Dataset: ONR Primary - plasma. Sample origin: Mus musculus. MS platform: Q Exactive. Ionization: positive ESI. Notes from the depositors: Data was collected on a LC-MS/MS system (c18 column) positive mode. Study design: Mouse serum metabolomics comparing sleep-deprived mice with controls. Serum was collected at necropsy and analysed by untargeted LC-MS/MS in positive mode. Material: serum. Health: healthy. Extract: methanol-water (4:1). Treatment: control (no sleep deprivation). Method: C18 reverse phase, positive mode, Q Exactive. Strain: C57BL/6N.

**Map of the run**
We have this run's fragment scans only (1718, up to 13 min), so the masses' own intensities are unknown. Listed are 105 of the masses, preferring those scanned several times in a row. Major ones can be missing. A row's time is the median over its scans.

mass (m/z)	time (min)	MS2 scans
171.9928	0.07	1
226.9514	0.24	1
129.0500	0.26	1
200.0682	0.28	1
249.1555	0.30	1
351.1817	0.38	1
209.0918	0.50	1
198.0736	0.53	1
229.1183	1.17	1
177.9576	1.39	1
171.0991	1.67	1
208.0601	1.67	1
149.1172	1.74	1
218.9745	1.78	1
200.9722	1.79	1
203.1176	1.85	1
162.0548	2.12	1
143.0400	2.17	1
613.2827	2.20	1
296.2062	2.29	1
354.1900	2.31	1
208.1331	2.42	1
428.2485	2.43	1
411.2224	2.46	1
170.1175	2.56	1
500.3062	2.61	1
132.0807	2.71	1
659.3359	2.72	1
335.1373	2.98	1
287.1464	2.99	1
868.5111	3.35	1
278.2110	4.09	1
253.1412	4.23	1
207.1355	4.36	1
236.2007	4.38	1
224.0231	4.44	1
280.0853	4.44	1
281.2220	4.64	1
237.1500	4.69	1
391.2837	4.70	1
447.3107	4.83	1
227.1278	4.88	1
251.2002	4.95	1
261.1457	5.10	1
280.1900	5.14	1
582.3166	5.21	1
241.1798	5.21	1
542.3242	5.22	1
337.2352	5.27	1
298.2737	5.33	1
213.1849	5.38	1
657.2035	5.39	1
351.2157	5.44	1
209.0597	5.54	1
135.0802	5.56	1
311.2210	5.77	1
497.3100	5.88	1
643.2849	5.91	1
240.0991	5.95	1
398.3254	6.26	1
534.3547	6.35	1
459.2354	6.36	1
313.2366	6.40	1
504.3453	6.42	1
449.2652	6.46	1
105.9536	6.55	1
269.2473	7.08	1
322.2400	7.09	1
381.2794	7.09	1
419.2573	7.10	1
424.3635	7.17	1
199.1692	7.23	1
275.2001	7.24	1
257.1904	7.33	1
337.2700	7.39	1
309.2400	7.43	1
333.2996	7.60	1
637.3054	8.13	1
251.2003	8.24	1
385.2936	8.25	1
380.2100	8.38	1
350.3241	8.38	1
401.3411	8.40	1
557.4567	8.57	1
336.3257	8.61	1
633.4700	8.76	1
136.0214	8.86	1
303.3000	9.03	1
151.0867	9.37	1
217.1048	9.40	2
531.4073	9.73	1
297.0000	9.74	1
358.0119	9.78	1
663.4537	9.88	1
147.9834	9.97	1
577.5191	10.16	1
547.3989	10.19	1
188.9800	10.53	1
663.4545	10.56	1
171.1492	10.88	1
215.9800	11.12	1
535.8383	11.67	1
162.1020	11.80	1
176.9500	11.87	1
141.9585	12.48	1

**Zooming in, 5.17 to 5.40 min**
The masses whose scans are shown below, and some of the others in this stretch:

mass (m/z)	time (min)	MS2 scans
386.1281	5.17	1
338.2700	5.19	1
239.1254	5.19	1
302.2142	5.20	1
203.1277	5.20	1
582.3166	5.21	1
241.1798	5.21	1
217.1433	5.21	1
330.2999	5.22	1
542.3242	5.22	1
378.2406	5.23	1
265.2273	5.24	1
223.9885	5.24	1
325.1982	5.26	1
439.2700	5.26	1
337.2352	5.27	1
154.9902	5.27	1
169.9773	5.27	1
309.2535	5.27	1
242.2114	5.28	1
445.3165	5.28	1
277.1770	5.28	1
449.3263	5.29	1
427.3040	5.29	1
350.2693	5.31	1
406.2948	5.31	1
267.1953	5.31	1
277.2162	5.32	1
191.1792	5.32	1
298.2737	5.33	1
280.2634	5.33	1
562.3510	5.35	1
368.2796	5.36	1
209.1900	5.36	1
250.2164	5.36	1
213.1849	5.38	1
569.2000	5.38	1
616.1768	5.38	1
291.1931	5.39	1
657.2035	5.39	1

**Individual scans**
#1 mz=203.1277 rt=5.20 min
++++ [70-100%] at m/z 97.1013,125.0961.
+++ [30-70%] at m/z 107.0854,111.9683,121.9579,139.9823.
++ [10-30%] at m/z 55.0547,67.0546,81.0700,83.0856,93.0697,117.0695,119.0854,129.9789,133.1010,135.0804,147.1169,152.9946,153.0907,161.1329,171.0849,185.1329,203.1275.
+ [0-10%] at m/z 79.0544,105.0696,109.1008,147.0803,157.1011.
Likely formula C10H18O4 ([M+H]+, ion C10H19O4+). (p = 0.98).
Peaks:
- 55.0547: C4H7+
- 67.0546: C5H7+
- 79.0544: C6H7+
- 81.0700: C6H9+
- 83.0856: C6H11+
- 93.0697: C7H9+
- 97.1013: C7H13+
- 105.0696: C8H9+
- 107.0854: C8H11+
- 109.1008: C8H13+ (C2H6O4 lost)
- 117.0695: C9H9+
- 119.0854: C9H11+
- 125.0961: C8H13O+ (C2H6O3 lost)
- 135.0804: C9H11O+
- 153.0907: C9H13O2+
- 203.1275: C10H19O4+ precursor
Ranked candidates for C10H18O4 [M+H]+:
- COC(=O)CCCCCCCC(=O)O, p=0.46
- Sebacic acid, O=C(O)CCCCCCCCC(=O)O, p=0.21
- something else, p=0.33

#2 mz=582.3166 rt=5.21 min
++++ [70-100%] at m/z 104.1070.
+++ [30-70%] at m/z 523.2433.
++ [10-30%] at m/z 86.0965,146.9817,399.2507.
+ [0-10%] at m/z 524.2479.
Tentatively the lipid PC 20:3 (C28H50NO8P, [M+Na]+). (p = 0.59).
Peaks:
- 86.0965: C5H12N+
- 104.1070: C5H14NO+
- 146.9817: C2H5NaO4P+
- 523.2433: C25H41NaO8P+ (C3H9N lost)

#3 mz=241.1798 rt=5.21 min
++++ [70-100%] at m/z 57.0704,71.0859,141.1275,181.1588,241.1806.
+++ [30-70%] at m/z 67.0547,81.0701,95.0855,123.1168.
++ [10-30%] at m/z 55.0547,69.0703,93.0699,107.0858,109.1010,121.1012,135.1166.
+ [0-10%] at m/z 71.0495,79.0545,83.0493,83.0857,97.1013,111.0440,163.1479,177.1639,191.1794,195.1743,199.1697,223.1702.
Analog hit: 8-hydroxy-8-(3-octyloxiran-2-yl)octanoic acid | CCCCCCCCC1OC1C(O)CCCCCCC(=O)O | [M+H-H2O]+ | delta -56.0626 | -C4H8. 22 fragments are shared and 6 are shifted. That gives C14H25O3+. The scaffold is a hypothesis.
Peaks:
- 55.0547: C4H7+
- 57.0704: C4H9+
- 67.0547: C5H7+
- 69.0703: C5H9+
- 71.0859: C5H11+
- 79.0545: C6H7+
- 81.0701: C6H9+
- 83.0857: C6H11+
- 93.0699: C7H9+
- 95.0855: C7H11+
- 97.1013: C7H13+
- 107.0858: C8H11+
- 109.1010: C8H13+
- 121.1012: C9H13+
- 123.1168: C9H15+
- 135.1166: C10H15+
- 141.1275: C9H17O+
- 177.1639: C13H21+ (CH2O2 + H2O lost)
- 195.1743: C13H23O+ (CH2O2 lost)
- 223.1702: C14H23O2+ (H2O lost)
- 241.1806: C14H25O3+ precursor

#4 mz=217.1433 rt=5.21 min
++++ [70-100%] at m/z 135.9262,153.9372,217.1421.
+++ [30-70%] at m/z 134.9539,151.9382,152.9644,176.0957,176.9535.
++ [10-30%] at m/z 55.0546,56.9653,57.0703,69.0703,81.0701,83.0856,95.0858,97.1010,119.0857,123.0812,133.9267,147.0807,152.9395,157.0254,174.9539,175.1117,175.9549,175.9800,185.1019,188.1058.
Best ion formula, uncertain: C11H21O4+.

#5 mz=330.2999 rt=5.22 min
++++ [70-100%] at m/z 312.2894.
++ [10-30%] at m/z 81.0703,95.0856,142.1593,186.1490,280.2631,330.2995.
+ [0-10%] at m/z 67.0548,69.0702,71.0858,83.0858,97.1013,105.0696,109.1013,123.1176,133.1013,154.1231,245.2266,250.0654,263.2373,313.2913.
Likely formula C19H39NO3 ([M+H]+, ion C19H40NO3+). (p = 0.89).
Peaks:
- 69.0702: C5H9+
- 81.0703: C6H9+
- 83.0858: C6H11+
- 95.0856: C7H11+
- 109.1013: C8H13+
- 133.1013: C10H13+
- 142.1593: C9H20N+
- 186.1490: C10H20NO2+
- 280.2631: C18H34NO+
- 312.2894: C19H38NO2+ (H2O lost)
- 330.2995: C19H40NO3+ precursor
Ranked candidates for C19H39NO3 [M+H]+:
- CCCCCCCCC(N)C(O)CCCCCCCC(=O)OC (in silico), p=0.06
- methyl 9-amino-10-hydroxyoctadecanoate, CCCCCCCCC(O)C(N)CCCCCCCC(=O)OC, p=0.06
- something else, p=0.88

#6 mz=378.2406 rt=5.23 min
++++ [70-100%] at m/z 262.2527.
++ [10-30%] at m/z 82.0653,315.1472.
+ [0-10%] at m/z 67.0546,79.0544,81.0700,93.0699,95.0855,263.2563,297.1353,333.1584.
Composition C18H37NO5P+; not identified further.

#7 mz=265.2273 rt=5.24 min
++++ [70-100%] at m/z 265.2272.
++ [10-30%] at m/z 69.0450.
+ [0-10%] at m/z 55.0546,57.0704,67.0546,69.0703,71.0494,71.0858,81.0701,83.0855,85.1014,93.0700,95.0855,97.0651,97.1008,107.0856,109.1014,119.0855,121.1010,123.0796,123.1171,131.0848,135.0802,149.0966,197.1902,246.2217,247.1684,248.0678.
Likely formula C16H28N2O ([M+H]+, ion C16H29N2O+). (p = 0.84).
Peaks:
- 55.0546: C4H7+
- 57.0704: C4H9+
- 67.0546: C5H7+
- 69.0450: C3H5N2+
- 69.0703: C5H9+
- 71.0858: C5H11+
- 81.0701: C6H9+
- 83.0855: C6H11+
- 85.1014: C6H13+
- 93.0700: C7H9+
- 95.0855: C7H11+
- 97.0651: C6H9O+
- 97.1008: C7H13+
- 107.0856: C8H11+
- 109.1014: C8H13+
- 119.0855: C9H11+
- 121.1010: C9H13+
- 123.0796: C8H11O+
- 123.1171: C9H15+
- 131.0848: C10H11+
- 135.0802: C9H11O+
- 149.0966: C10H13O+
- 197.1902: C13H25O+ (C3H4N2 lost)
- 265.2272: C16H29N2O+ precursor
Ranked candidates for C16H28N2O [M+H]+:
- CCCCCCCCCCC(=O)CCn1ccnc1 (in silico), p=0.09
- 1-imidazol-1-yltridecan-1-one, CCCCCCCCCCCCC(=O)n1ccnc1, p=0.09
- something else, p=0.82

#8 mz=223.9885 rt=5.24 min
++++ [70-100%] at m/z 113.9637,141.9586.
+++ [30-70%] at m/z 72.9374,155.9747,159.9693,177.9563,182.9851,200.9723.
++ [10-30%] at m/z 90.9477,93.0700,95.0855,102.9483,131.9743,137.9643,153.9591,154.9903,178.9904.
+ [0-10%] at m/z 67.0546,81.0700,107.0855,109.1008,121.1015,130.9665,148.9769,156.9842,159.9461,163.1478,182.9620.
Likely inorganic or metal-containing ion. (p = 0.80)

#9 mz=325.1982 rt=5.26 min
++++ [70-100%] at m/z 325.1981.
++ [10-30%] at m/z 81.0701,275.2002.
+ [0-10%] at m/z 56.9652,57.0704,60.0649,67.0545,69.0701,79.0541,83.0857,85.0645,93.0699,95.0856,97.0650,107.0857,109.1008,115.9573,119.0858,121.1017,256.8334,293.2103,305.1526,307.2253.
Best ion formula, uncertain: C16H30NaO5+. Another ion of the same compound would help confirm this. (p = 0.65).
Peaks:
- 57.0704: C4H9+
- 67.0545: C5H7+
- 69.0701: C5H9+
- 79.0541: C6H7+
- 81.0701: C6H9+
- 83.0857: C6H11+
- 85.0645: C5H9O+
- 93.0699: C7H9+
- 95.0856: C7H11+
- 97.0650: C6H9O+
- 107.0857: C8H11+
- 109.1008: C8H13+
- 119.0858: C9H11+
- 121.1017: C9H13+
- 325.1981: C16H30NaO5+ precursor

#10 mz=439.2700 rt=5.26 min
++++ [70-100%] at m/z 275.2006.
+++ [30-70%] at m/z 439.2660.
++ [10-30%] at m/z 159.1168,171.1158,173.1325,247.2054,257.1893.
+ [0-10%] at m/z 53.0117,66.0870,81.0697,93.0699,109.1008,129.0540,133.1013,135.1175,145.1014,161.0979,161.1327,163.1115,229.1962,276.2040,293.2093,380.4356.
Best ion formula, uncertain: C24H39O7+. (p = 0.78).
Peaks:
- 81.0697: C6H9+
- 93.0699: C7H9+
- 109.1008: C8H13+
- 129.0540: C6H9O3+
- 133.1013: C10H13+
- 135.1175: C10H15+
- 145.1014: C11H13+
- 159.1168: C12H15+
- 161.1327: C12H17+
- 163.1115: C11H15O+
- 173.1325: C13H17+
- 247.2054: C17H27O+
- 257.1893: C18H25O+
- 275.2006: C18H27O2+
- 439.2660: C24H39O7+ precursor

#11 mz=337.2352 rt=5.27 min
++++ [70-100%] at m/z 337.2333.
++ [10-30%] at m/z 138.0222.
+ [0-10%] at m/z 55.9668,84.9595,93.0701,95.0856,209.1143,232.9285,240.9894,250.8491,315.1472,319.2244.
Best ion formula, uncertain: C18H34NaO4+. A better scan would help confirm this.

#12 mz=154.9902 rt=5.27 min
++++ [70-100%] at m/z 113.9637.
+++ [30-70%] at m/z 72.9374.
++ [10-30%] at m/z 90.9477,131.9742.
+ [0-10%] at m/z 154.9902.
Likely inorganic or metal-containing ion. (p = 0.80)

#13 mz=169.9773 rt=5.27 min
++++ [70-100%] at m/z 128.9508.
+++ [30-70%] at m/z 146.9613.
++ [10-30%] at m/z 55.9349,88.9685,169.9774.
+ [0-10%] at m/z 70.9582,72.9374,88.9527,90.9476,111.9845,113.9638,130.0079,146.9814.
Likely inorganic or metal-containing ion. (p = 0.80)

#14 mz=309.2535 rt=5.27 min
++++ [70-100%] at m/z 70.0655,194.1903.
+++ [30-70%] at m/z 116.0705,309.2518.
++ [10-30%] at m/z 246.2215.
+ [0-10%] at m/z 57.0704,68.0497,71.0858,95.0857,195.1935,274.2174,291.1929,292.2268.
Best ion formula, uncertain: C18H33N2O2+. (p = 0.88). Likely class: Carboxylic acids and derivatives.
Peaks:
- 68.0497: C4H6N+
- 70.0655: C4H8N+
- 95.0857: C7H11+
- 116.0705: C5H10NO2+
- 194.1903: C13H24N+
- 246.2215: C17H28N+ (CH5NO2 lost)
- 274.2174: C18H28NO+ (H2O + NH3 lost)
- 292.2268: C18H30NO2+ (NH3 lost)
- 309.2518: C18H33N2O2+ precursor

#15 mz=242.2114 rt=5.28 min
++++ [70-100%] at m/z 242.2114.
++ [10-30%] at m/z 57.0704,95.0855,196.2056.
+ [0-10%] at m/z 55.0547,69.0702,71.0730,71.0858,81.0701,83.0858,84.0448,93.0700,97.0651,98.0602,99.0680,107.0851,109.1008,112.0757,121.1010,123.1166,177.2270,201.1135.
Composition C14H28NO2+; not identified further. (p = 0.99).
Peaks:
- 55.0547: C4H7+
- 57.0704: C4H9+
- 69.0702: C5H9+
- 71.0858: C5H11+
- 81.0701: C6H9+
- 83.0858: C6H11+
- 84.0448: C4H6NO+
- 93.0700: C7H9+
- 95.0855: C7H11+
- 97.0651: C6H9O+
- 98.0602: C5H8NO+
- 107.0851: C8H11+
- 109.1008: C8H13+
- 112.0757: C6H10NO+
- 121.1010: C9H13+
- 123.1166: C9H15+
- 196.2056: C13H26N+ (CH2O2 lost)
- 242.2114: C14H28NO2+ precursor

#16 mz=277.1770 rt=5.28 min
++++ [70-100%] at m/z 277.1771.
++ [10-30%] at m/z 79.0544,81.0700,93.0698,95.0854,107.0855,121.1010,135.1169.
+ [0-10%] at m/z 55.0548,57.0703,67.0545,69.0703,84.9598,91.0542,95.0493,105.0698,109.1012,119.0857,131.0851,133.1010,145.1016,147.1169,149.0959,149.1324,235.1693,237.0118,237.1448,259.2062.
Best ion formula, uncertain: C15H26NaO3+. (p = 0.72).
Peaks:
- 55.0548: C4H7+
- 57.0703: C4H9+
- 67.0545: C5H7+
- 69.0703: C5H9+
- 79.0544: C6H7+
- 81.0700: C6H9+
- 91.0542: C7H7+
- 93.0698: C7H9+
- 95.0493: C6H7O+
- 95.0854: C7H11+
- 105.0698: C8H9+
- 107.0855: C8H11+
- 109.1012: C8H13+
- 119.0857: C9H11+
- 121.1010: C9H13+
- 131.0851: C10H11+
- 133.1010: C10H13+
- 135.1169: C10H15+
- 145.1016: C11H13+
- 147.1169: C11H15+
- 149.0959: C10H13O+
- 149.1324: C11H17+
- 235.1693: C15H23O2+
- 277.1771: C15H26NaO3+ precursor

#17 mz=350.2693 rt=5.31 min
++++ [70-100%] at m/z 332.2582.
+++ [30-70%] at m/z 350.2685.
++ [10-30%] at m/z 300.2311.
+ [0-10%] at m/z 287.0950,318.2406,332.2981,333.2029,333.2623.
Likely formula C21H35NO3 ([M+H]+, ion C21H36NO3+). (p = 0.98).
Peaks:
- 300.2311: C20H30NO+
- 332.2582: C21H34NO2+ (H2O lost)
- 350.2685: C21H36NO3+ precursor
Ranked candidates for C21H35NO3 [M+H]+:
- CCC1(O)CC2C3CC(OC)=C(OC)C=C3CCN2CC1CC(C)C, p=0.06
- COC(=O)NC1CCC2C3CCC4CC(O)CCC4(C)C3CCC12C, p=0.04
- something else, p=0.90

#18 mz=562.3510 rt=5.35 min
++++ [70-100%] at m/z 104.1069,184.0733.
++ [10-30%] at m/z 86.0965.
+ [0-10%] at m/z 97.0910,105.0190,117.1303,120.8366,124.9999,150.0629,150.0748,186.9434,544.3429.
Likely the lipid PC 20:2 (C28H52NO8P, [M+H]+). (p = 0.82).
Peaks:
- 86.0965: C5H12N+
- 104.1069: C5H14NO+
- 124.9999: C2H6O4P+
- 184.0733: C5H15NO4P+

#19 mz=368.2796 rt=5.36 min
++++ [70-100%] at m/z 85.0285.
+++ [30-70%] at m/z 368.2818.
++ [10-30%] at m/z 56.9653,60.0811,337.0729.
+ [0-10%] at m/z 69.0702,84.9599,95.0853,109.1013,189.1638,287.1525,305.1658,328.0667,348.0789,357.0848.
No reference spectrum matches. Tentative formulas, best first: C21H38NO4+, score 0.55. If C21H38NO4+: fragment formulas: 189.1638 C14H21+, 85.0285 C4H5O2+, 69.0702 C5H9+, 60.0811 C3H10N+.

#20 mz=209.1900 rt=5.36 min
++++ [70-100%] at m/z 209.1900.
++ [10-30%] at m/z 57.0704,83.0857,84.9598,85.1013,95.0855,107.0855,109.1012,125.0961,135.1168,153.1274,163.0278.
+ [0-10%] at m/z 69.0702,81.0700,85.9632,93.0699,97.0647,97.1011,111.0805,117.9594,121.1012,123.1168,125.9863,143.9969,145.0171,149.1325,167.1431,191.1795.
Composition C14H25O+; not identified further. (p = 1.00).
Peaks:
- 57.0704: C4H9+
- 69.0702: C5H9+
- 81.0700: C6H9+
- 83.0857: C6H11+
- 85.1013: C6H13+
- 93.0699: C7H9+
- 95.0855: C7H11+
- 97.0647: C6H9O+
- 97.1011: C7H13+
- 107.0855: C8H11+
- 109.1012: C8H13+
- 111.0805: C7H11O+ (C7H14 lost)
- 121.1012: C9H13+ (C5H12O lost)
- 123.1168: C9H15+ (C5H10O lost)
- 125.0961: C8H13O+ (C6H12 lost)
- 135.1168: C10H15+ (C4H10O lost)
- 149.1325: C11H17+ (C3H8O lost)
- 153.1274: C10H17O+ (C4H8 lost)
- 167.1431: C11H19O+ (C3H6 lost)
- 191.1795: C14H23+ (H2O lost)
- 209.1900: C14H25O+ precursor
Ranked candidates for C14H26O2 [M+H-H2O]+:
- 2,4,7,9-Tetramethyl-5-decyne-4,7-diol, CC(C)CC(C)(O)C#CC(C)(O)CC(C)C, p=0.28
- something else, p=0.72

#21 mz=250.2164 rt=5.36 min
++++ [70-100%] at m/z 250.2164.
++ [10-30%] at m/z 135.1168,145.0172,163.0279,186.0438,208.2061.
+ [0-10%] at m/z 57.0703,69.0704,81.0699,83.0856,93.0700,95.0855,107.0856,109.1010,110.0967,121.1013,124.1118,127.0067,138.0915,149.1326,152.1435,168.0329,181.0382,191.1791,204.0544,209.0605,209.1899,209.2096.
Composition C16H28NO+; not identified further. Another ion of the same compound would help confirm this.

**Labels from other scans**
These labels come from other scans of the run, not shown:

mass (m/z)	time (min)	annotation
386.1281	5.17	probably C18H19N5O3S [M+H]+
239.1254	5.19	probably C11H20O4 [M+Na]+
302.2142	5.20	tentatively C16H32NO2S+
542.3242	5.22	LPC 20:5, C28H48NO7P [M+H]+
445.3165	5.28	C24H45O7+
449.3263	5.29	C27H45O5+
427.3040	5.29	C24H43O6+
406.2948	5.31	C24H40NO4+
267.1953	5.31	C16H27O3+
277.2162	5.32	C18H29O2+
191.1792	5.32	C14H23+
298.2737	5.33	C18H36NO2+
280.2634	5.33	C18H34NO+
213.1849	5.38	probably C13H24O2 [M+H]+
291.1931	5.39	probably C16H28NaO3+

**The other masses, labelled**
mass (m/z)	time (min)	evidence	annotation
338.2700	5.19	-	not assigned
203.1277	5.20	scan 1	probably C10H18O4 [M+H]+
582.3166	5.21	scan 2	tentatively PC 20:3, C28H50NO8P [M+Na]+
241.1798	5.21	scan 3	C14H25O3+
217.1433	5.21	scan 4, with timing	probably [M+H]+ of the molecule that gives 239.1254 (C11H20O4)
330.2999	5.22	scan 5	probably C19H39NO3 [M+H]+
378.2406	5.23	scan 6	probably C18H37NO5P+
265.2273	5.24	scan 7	probably C16H28N2O [M+H]+
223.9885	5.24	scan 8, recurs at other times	probably an inorganic or metal-containing ion (perhaps background, or a peak's tail)
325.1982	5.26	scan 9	tentatively C16H30NaO5+
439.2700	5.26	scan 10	tentatively C24H39O7+
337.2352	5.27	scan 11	tentatively C18H34NaO4+
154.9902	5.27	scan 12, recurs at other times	probably an inorganic or metal-containing ion (perhaps background, or a peak's tail)
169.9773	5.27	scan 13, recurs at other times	probably an inorganic or metal-containing ion (perhaps background, or a peak's tail)
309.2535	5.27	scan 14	tentatively C18H33N2O2+
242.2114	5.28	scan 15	C14H28NO2+
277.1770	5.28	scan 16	tentatively C15H26NaO3+
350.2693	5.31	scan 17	probably C21H35NO3 [M+H]+
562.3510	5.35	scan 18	likely PC 20:2, C28H52NO8P [M+H]+
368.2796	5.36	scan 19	not assigned
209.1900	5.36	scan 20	C14H25O+
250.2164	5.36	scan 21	probably C16H28NO+
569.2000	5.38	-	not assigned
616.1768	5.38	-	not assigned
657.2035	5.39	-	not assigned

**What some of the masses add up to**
- At 5.19 min, 2 masses probably come from one molecule, C11H20O4: 239.1254 [M+Na]+ and 217.1433 [M+H]+.